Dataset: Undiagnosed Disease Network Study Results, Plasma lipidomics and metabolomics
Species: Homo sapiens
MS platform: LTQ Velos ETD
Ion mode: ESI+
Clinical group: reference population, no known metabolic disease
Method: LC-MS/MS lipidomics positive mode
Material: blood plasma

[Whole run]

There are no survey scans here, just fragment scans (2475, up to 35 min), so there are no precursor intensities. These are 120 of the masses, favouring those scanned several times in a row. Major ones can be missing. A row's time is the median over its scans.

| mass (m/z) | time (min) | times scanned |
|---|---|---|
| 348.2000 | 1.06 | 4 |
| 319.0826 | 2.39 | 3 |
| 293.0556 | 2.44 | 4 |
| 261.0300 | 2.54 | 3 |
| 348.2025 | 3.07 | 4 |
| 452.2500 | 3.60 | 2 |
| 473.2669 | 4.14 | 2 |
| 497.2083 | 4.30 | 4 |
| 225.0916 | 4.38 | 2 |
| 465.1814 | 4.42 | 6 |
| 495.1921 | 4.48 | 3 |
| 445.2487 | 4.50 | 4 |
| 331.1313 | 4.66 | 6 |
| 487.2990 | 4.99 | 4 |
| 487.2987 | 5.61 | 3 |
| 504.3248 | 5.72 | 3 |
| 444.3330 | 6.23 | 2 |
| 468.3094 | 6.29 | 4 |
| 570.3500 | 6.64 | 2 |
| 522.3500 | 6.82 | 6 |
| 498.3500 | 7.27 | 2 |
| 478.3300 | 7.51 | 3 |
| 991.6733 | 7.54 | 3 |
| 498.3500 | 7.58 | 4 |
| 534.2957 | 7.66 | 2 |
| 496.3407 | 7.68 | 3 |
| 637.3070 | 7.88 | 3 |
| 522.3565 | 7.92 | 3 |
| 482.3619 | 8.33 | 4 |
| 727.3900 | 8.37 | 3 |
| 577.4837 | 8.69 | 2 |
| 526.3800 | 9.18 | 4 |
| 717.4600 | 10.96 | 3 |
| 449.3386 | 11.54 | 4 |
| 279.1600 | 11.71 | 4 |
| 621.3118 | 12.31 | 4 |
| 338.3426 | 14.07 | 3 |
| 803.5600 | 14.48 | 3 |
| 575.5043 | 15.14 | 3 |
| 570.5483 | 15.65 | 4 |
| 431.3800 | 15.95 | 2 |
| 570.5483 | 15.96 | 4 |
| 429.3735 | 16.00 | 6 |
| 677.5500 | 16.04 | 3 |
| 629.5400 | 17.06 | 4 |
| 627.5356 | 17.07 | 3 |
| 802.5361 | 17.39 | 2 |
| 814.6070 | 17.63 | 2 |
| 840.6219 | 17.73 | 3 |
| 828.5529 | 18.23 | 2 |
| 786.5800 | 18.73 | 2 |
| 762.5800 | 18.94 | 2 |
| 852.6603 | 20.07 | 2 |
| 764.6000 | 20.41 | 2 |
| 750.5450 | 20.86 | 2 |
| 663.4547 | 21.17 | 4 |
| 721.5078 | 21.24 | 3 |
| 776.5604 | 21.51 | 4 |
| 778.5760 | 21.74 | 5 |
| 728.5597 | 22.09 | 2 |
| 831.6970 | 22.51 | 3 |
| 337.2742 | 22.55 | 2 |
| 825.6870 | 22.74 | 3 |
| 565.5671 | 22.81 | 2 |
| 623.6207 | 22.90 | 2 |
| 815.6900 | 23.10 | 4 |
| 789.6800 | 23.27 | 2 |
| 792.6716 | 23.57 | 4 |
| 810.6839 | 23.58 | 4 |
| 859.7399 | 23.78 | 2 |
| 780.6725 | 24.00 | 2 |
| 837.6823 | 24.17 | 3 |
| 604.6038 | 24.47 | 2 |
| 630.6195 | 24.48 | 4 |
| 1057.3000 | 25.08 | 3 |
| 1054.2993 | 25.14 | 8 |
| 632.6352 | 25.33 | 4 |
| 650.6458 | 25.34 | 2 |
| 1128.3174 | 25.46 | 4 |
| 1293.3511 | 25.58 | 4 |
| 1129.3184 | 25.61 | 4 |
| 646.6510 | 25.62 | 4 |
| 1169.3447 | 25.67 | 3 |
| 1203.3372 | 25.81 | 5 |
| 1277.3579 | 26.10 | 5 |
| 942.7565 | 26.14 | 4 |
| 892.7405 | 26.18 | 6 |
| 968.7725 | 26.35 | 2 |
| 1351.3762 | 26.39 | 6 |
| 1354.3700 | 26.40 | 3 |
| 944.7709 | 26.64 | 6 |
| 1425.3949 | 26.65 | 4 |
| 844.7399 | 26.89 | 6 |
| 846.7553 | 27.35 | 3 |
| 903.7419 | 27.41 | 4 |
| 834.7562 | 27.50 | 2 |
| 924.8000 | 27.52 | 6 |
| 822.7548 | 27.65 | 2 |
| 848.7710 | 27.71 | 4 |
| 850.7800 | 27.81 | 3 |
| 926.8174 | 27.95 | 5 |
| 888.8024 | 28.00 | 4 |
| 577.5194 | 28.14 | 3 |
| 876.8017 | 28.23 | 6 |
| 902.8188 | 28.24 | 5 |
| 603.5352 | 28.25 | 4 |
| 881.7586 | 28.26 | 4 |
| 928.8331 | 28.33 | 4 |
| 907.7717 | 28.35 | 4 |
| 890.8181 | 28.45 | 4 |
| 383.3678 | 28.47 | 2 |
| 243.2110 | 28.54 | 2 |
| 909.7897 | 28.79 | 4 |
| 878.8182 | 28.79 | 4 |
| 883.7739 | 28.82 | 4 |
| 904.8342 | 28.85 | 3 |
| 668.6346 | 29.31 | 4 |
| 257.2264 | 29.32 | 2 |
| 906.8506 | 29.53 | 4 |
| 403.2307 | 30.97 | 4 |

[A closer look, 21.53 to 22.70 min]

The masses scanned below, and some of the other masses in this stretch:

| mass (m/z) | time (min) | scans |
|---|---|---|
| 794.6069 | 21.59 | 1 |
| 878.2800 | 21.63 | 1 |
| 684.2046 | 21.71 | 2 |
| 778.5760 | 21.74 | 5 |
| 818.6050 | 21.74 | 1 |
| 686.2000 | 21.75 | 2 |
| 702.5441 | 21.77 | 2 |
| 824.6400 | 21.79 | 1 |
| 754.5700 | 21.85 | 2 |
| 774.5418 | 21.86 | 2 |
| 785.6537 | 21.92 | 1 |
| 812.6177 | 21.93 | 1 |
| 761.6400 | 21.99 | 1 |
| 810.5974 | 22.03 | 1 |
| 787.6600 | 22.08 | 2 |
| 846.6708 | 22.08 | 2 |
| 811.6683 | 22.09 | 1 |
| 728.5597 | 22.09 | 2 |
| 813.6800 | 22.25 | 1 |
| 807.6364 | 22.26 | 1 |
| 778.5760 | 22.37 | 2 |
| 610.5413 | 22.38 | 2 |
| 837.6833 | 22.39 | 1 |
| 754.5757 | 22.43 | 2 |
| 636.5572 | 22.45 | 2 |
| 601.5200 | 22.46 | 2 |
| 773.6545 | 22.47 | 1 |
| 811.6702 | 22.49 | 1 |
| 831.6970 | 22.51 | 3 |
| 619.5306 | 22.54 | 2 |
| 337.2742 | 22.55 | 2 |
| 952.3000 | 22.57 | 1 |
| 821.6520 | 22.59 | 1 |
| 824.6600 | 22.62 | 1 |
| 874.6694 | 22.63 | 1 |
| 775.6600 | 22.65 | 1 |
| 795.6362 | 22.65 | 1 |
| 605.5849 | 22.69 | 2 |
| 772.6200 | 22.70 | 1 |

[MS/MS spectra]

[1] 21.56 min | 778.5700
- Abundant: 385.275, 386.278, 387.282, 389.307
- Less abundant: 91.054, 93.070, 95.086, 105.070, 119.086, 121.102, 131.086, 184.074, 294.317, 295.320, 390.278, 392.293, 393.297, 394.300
Fragments with one fitting formula: 131.086 C10H11+, 121.102 C9H13+, 119.086 C9H11+, 105.070 C8H9+, 95.086 C7H11+, 93.070 C7H9+, 91.054 C7H7+.

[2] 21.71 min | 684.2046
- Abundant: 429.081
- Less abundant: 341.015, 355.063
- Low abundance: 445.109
Likely siloxane background ion. A better scan would help confirm this.

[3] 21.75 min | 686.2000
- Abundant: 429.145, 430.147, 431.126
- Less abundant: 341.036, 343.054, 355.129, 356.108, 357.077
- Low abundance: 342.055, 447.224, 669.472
Likely siloxane background ion. A better scan would help confirm this.

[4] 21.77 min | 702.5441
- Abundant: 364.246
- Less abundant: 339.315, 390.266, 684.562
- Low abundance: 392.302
The ion is C39H77NO7P+. A better scan would help confirm this.

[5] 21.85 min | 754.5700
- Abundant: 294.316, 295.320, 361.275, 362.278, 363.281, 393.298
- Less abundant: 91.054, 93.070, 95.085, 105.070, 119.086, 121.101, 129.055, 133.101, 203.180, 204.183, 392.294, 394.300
Fragments with one fitting formula: 133.101 C10H13+, 129.055 C6H9O3+, 121.101 C9H13+, 119.086 C9H11+, 105.070 C8H9+, 95.085 C7H11+, 93.070 C7H9+, 91.054 C7H7+.

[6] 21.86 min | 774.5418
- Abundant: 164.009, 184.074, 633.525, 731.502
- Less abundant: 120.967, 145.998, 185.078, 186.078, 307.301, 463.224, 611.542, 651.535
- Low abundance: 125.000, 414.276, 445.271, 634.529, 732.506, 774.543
Ion formula probably C43H78NNaO7P+. A better scan would help confirm this.
Assigned peaks: 145.998 = C2H6NNaO3P+ | 164.009 = C2H8NNaO4P+ | 307.301 = C21H39O+ | 463.224 = C23H37NaO6P+ | 611.542 = C41H71O3+ | 731.502 = C41H73NaO7P+ (C2H5N lost) | 774.543 = C43H78NNaO7P+ (precursor)

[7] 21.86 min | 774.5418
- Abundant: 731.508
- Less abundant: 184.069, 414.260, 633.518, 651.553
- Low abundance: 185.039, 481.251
Ion formula probably C43H78NNaO7P+. A better scan would help confirm this. Much of the strong signal is not assigned to this ion.

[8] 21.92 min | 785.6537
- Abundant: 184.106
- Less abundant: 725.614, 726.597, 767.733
The ion is C45H90N2O6P+. A better scan would help confirm this. Much of the strong signal is not assigned to this ion.

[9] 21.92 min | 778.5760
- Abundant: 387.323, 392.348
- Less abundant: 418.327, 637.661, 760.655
Ion formula probably C45H81NO7P+. A better scan would help confirm this.

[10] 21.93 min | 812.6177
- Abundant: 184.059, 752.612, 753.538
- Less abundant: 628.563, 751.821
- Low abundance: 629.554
Ion formula probably C46H87NO8P+. A better scan would help confirm this.
Assigned peaks: 752.612 = C45H85O6P+•

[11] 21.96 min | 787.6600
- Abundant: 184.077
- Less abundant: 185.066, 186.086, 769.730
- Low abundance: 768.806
Probably SM 40:2;O2, C45H89N2O6P, as [M+H]+. What was isolated is the M+2 isotope of that ion.

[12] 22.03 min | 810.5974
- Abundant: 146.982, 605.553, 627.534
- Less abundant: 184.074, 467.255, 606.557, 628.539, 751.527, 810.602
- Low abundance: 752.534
The ion is C44H86NNaO8P+. A better scan would help confirm this.
Assigned peaks: 146.982 = C2H5NaO4P+ | 467.255 = C23H41NaO6P+ | 605.553 = C39H73O4+ | 751.527 = C41H77NaO8P+ (C3H9N lost) | 810.602 = C44H86NNaO8P+ (precursor)

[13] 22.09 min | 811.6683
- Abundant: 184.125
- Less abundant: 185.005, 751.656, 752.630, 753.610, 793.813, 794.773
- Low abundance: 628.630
A weak lead: SM 40:0;O2, C45H93N2O6P, [M+Na]+. A better scan would help confirm this.
Assigned peaks: 752.630 = C43H88NNaO5P+ (C2H5NO lost)

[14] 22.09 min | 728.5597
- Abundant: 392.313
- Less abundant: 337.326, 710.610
Ion formula probably C41H79NO7P+. A better scan would help confirm this.

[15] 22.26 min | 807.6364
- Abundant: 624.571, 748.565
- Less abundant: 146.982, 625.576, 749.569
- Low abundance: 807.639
A weak lead: SM 40:2;O2, C45H89N2O6P, [M+Na]+.
Assigned peaks: 146.982 = C2H5NaO4P+ | 748.565 = C42H80NNaO6P+ (C3H9N lost) | 807.639 = C45H89N2NaO6P+ (precursor)

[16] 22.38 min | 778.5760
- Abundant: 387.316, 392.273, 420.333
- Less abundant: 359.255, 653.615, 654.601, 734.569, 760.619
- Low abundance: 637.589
The ion is C45H81NO7P+. A better scan would help confirm this.

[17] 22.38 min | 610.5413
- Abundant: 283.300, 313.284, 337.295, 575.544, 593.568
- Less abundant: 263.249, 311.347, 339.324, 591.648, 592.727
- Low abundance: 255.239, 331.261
The ion is C37H72NO5+. A better scan would help confirm this. Much of the strong signal is not assigned to this ion.

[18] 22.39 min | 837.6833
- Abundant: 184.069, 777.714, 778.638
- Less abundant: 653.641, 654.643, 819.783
Ion formula probably C49H94N2O6P+. A better scan would help confirm this.

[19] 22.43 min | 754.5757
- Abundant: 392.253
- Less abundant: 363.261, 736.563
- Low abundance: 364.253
The ion is C43H81NO7P+. A better scan would help confirm this.

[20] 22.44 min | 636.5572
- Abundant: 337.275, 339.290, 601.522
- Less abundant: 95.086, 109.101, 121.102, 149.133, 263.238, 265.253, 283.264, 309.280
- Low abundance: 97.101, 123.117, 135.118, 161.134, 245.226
[M+NH4]+ of DG 18:1_18:2, C39H70O5 (rule-based lipid annotation). Chain lengths come from the fragments; sn-positions and double-bond positions are open.
Assigned peaks: 95.086 = C7H11+ | 109.101 = C8H13+ | 121.102 = C9H13+ | 135.118 = C10H15+ | 149.133 = C11H17+ | 245.226 = C18H29+ | 263.238 = C18H31O+ | 265.253 = C18H33O+ | 283.264 = C18H35O2+ | 309.280 = C20H37O2+ | 337.275 = C21H37O3+ | 339.290 = C21H39O3+ | 601.522 = C39H69O4+ (H2O + NH3 lost)

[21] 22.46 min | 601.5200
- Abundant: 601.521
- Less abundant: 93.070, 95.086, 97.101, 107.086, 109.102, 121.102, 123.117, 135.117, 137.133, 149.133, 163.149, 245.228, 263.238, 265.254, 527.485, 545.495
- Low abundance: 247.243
Comes out with scan 20, and together they fit one molecule, C39H70O5, as [M+NH4]+ there and [M+H-H2O]+ here. So this ion is probably C39H69O4+.
Assigned peaks: 93.070 = C7H9+ | 95.086 = C7H11+ | 97.101 = C7H13+ | 107.086 = C8H11+ | 109.102 = C8H13+ | 121.102 = C9H13+ | 123.117 = C9H15+ | 135.117 = C10H15+ | 137.133 = C10H17+ | 149.133 = C11H17+ | 163.149 = C12H19+ | 245.228 = C18H29+ | 247.243 = C18H31+ | 263.238 = C18H31O+ | 265.254 = C18H33O+ | 527.485 = C36H63O2+ (C3H6O2 lost) | 545.495 = C36H65O3+ (C3H4O lost) | 601.521 = C39H69O4+ (precursor)

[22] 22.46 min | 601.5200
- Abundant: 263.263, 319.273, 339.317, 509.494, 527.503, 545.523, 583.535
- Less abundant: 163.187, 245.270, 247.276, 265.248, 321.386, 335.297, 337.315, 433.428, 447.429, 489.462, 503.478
Elutes with scan 20, and together they fit one molecule, C39H70O5, as [M+NH4]+ there and [M+H-H2O]+ here. So this ion is probably C39H69O4+.

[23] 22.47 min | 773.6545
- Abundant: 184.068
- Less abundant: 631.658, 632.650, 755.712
The ion is C44H90N2O6P+. A better scan would help confirm this.

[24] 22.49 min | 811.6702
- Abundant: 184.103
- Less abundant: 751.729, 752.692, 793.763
Ion formula probably C47H92N2O6P+. A better scan would help confirm this.

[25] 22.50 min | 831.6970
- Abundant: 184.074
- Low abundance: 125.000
C47H96N2O7P+; most likely C47H95N2O7P as [M+H]+. No structure assigned.
Assigned peaks: 125.000 = C2H6O4P+ | 184.074 = C5H15NO4P+

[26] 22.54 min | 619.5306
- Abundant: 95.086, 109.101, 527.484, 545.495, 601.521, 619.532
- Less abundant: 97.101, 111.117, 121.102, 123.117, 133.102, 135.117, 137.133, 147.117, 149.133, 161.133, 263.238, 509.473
C39H71O5+; most likely C39H70O5 as [M+H]+. No structure assigned.
Assigned peaks: 95.086 = C7H11+ | 97.101 = C7H13+ | 109.101 = C8H13+ | 111.117 = C8H15+ | 121.102 = C9H13+ | 123.117 = C9H15+ | 133.102 = C10H13+ | 135.117 = C10H15+ | 137.133 = C10H17+ | 147.117 = C11H15+ | 149.133 = C11H17+ | 161.133 = C12H17+ | 263.238 = C18H31O+ | 509.473 = C36H61O+ | 527.484 = C36H63O2+ (C3H8O3 lost) | 545.495 = C36H65O3+ (C3H6O2 lost) | 601.521 = C39H69O4+ (H2O lost) | 619.532 = C39H71O5+ (precursor)

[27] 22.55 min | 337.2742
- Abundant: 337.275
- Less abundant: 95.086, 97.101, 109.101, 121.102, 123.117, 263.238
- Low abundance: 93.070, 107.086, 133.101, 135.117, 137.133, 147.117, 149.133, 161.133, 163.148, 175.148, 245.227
A weak lead: MG 18:2, C21H38O4, [M+H-H2O]+.
Assigned peaks: 93.070 = C7H9+ | 95.086 = C7H11+ | 97.101 = C7H13+ | 107.086 = C8H11+ | 109.101 = C8H13+ | 121.102 = C9H13+ | 123.117 = C9H15+ | 133.101 = C10H13+ | 135.117 = C10H15+ | 137.133 = C10H17+ | 147.117 = C11H15+ | 149.133 = C11H17+ | 161.133 = C12H17+ | 163.148 = C12H19+ | 175.148 = C13H19+ | 245.227 = C18H29+ (C3H8O3 lost) | 263.238 = C18H31O+ (C3H6O2 lost) | 337.275 = C21H37O3+ (precursor)

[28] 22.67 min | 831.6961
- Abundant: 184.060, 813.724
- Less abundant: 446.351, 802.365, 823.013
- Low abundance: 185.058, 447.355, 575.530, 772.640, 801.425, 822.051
Ion formula probably C47H96N2O7P+. A better scan would help confirm this.
Assigned peaks: 184.060 = C8H10NO4+

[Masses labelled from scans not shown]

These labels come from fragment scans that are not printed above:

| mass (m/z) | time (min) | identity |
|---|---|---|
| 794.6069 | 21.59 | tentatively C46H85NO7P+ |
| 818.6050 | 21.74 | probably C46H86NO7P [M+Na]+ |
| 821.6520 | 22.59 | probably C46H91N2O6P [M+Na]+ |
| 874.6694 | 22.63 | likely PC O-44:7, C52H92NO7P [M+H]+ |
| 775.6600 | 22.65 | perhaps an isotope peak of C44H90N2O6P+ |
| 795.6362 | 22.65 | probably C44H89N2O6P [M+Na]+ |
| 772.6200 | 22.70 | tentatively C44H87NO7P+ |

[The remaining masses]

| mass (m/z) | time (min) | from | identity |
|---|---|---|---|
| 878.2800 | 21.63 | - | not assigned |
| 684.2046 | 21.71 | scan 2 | probably a siloxane background ion |
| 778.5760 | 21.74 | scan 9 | tentatively C45H81NO7P+ |
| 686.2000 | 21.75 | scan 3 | probably a siloxane background ion |
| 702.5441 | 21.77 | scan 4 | probably C39H77NO7P+ |
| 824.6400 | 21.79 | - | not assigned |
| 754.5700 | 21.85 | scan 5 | not assigned |
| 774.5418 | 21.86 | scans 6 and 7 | tentatively C43H78NNaO7P+ |
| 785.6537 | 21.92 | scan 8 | probably C45H90N2O6P+ (the spectrum may be mixed) |
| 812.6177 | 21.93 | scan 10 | tentatively C46H87NO8P+ |
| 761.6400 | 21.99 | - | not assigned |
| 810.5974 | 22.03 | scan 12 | probably C44H86NNaO8P+ |
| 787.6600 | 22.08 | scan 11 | perhaps an isotope peak of C45H90N2O6P+ |
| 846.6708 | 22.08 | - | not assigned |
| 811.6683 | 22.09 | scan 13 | tentatively SM 40:0;O2, C45H93N2O6P [M+Na]+ |
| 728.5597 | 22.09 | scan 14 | tentatively C41H79NO7P+ |
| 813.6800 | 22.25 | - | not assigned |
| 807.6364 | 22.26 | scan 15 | tentatively SM 40:2;O2, C45H89N2O6P [M+Na]+ |
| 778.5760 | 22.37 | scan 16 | probably C45H81NO7P+ |
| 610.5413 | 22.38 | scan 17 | probably C37H72NO5+ (the spectrum may be mixed) |
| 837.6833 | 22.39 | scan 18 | tentatively C49H94N2O6P+ |
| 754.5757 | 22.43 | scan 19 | probably C43H81NO7P+ |
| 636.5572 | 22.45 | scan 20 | DG 18:1_18:2, C39H70O5 [M+NH4]+ |
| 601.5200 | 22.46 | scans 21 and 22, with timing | probably [M+H-H2O]+ of the molecule that gives 636.5572 (DG 18:1_18:2) |
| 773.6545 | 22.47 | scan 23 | probably C44H90N2O6P+ |
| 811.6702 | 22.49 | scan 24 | tentatively C47H92N2O6P+ |
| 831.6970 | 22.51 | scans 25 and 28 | probably C47H95N2O7P [M+H]+ |
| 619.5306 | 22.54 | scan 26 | probably C39H70O5 [M+H]+ |
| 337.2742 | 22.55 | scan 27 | tentatively MG 18:2, C21H38O4 [M+H-H2O]+ |
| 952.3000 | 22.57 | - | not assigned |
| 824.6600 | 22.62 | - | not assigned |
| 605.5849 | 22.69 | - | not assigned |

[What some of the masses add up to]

- At 22.45 min, 2 masses probably come from one molecule, DG 18:1_18:2 (C39H70O5): 636.5572 [M+NH4]+ and 601.5200 [M+H-H2O]+.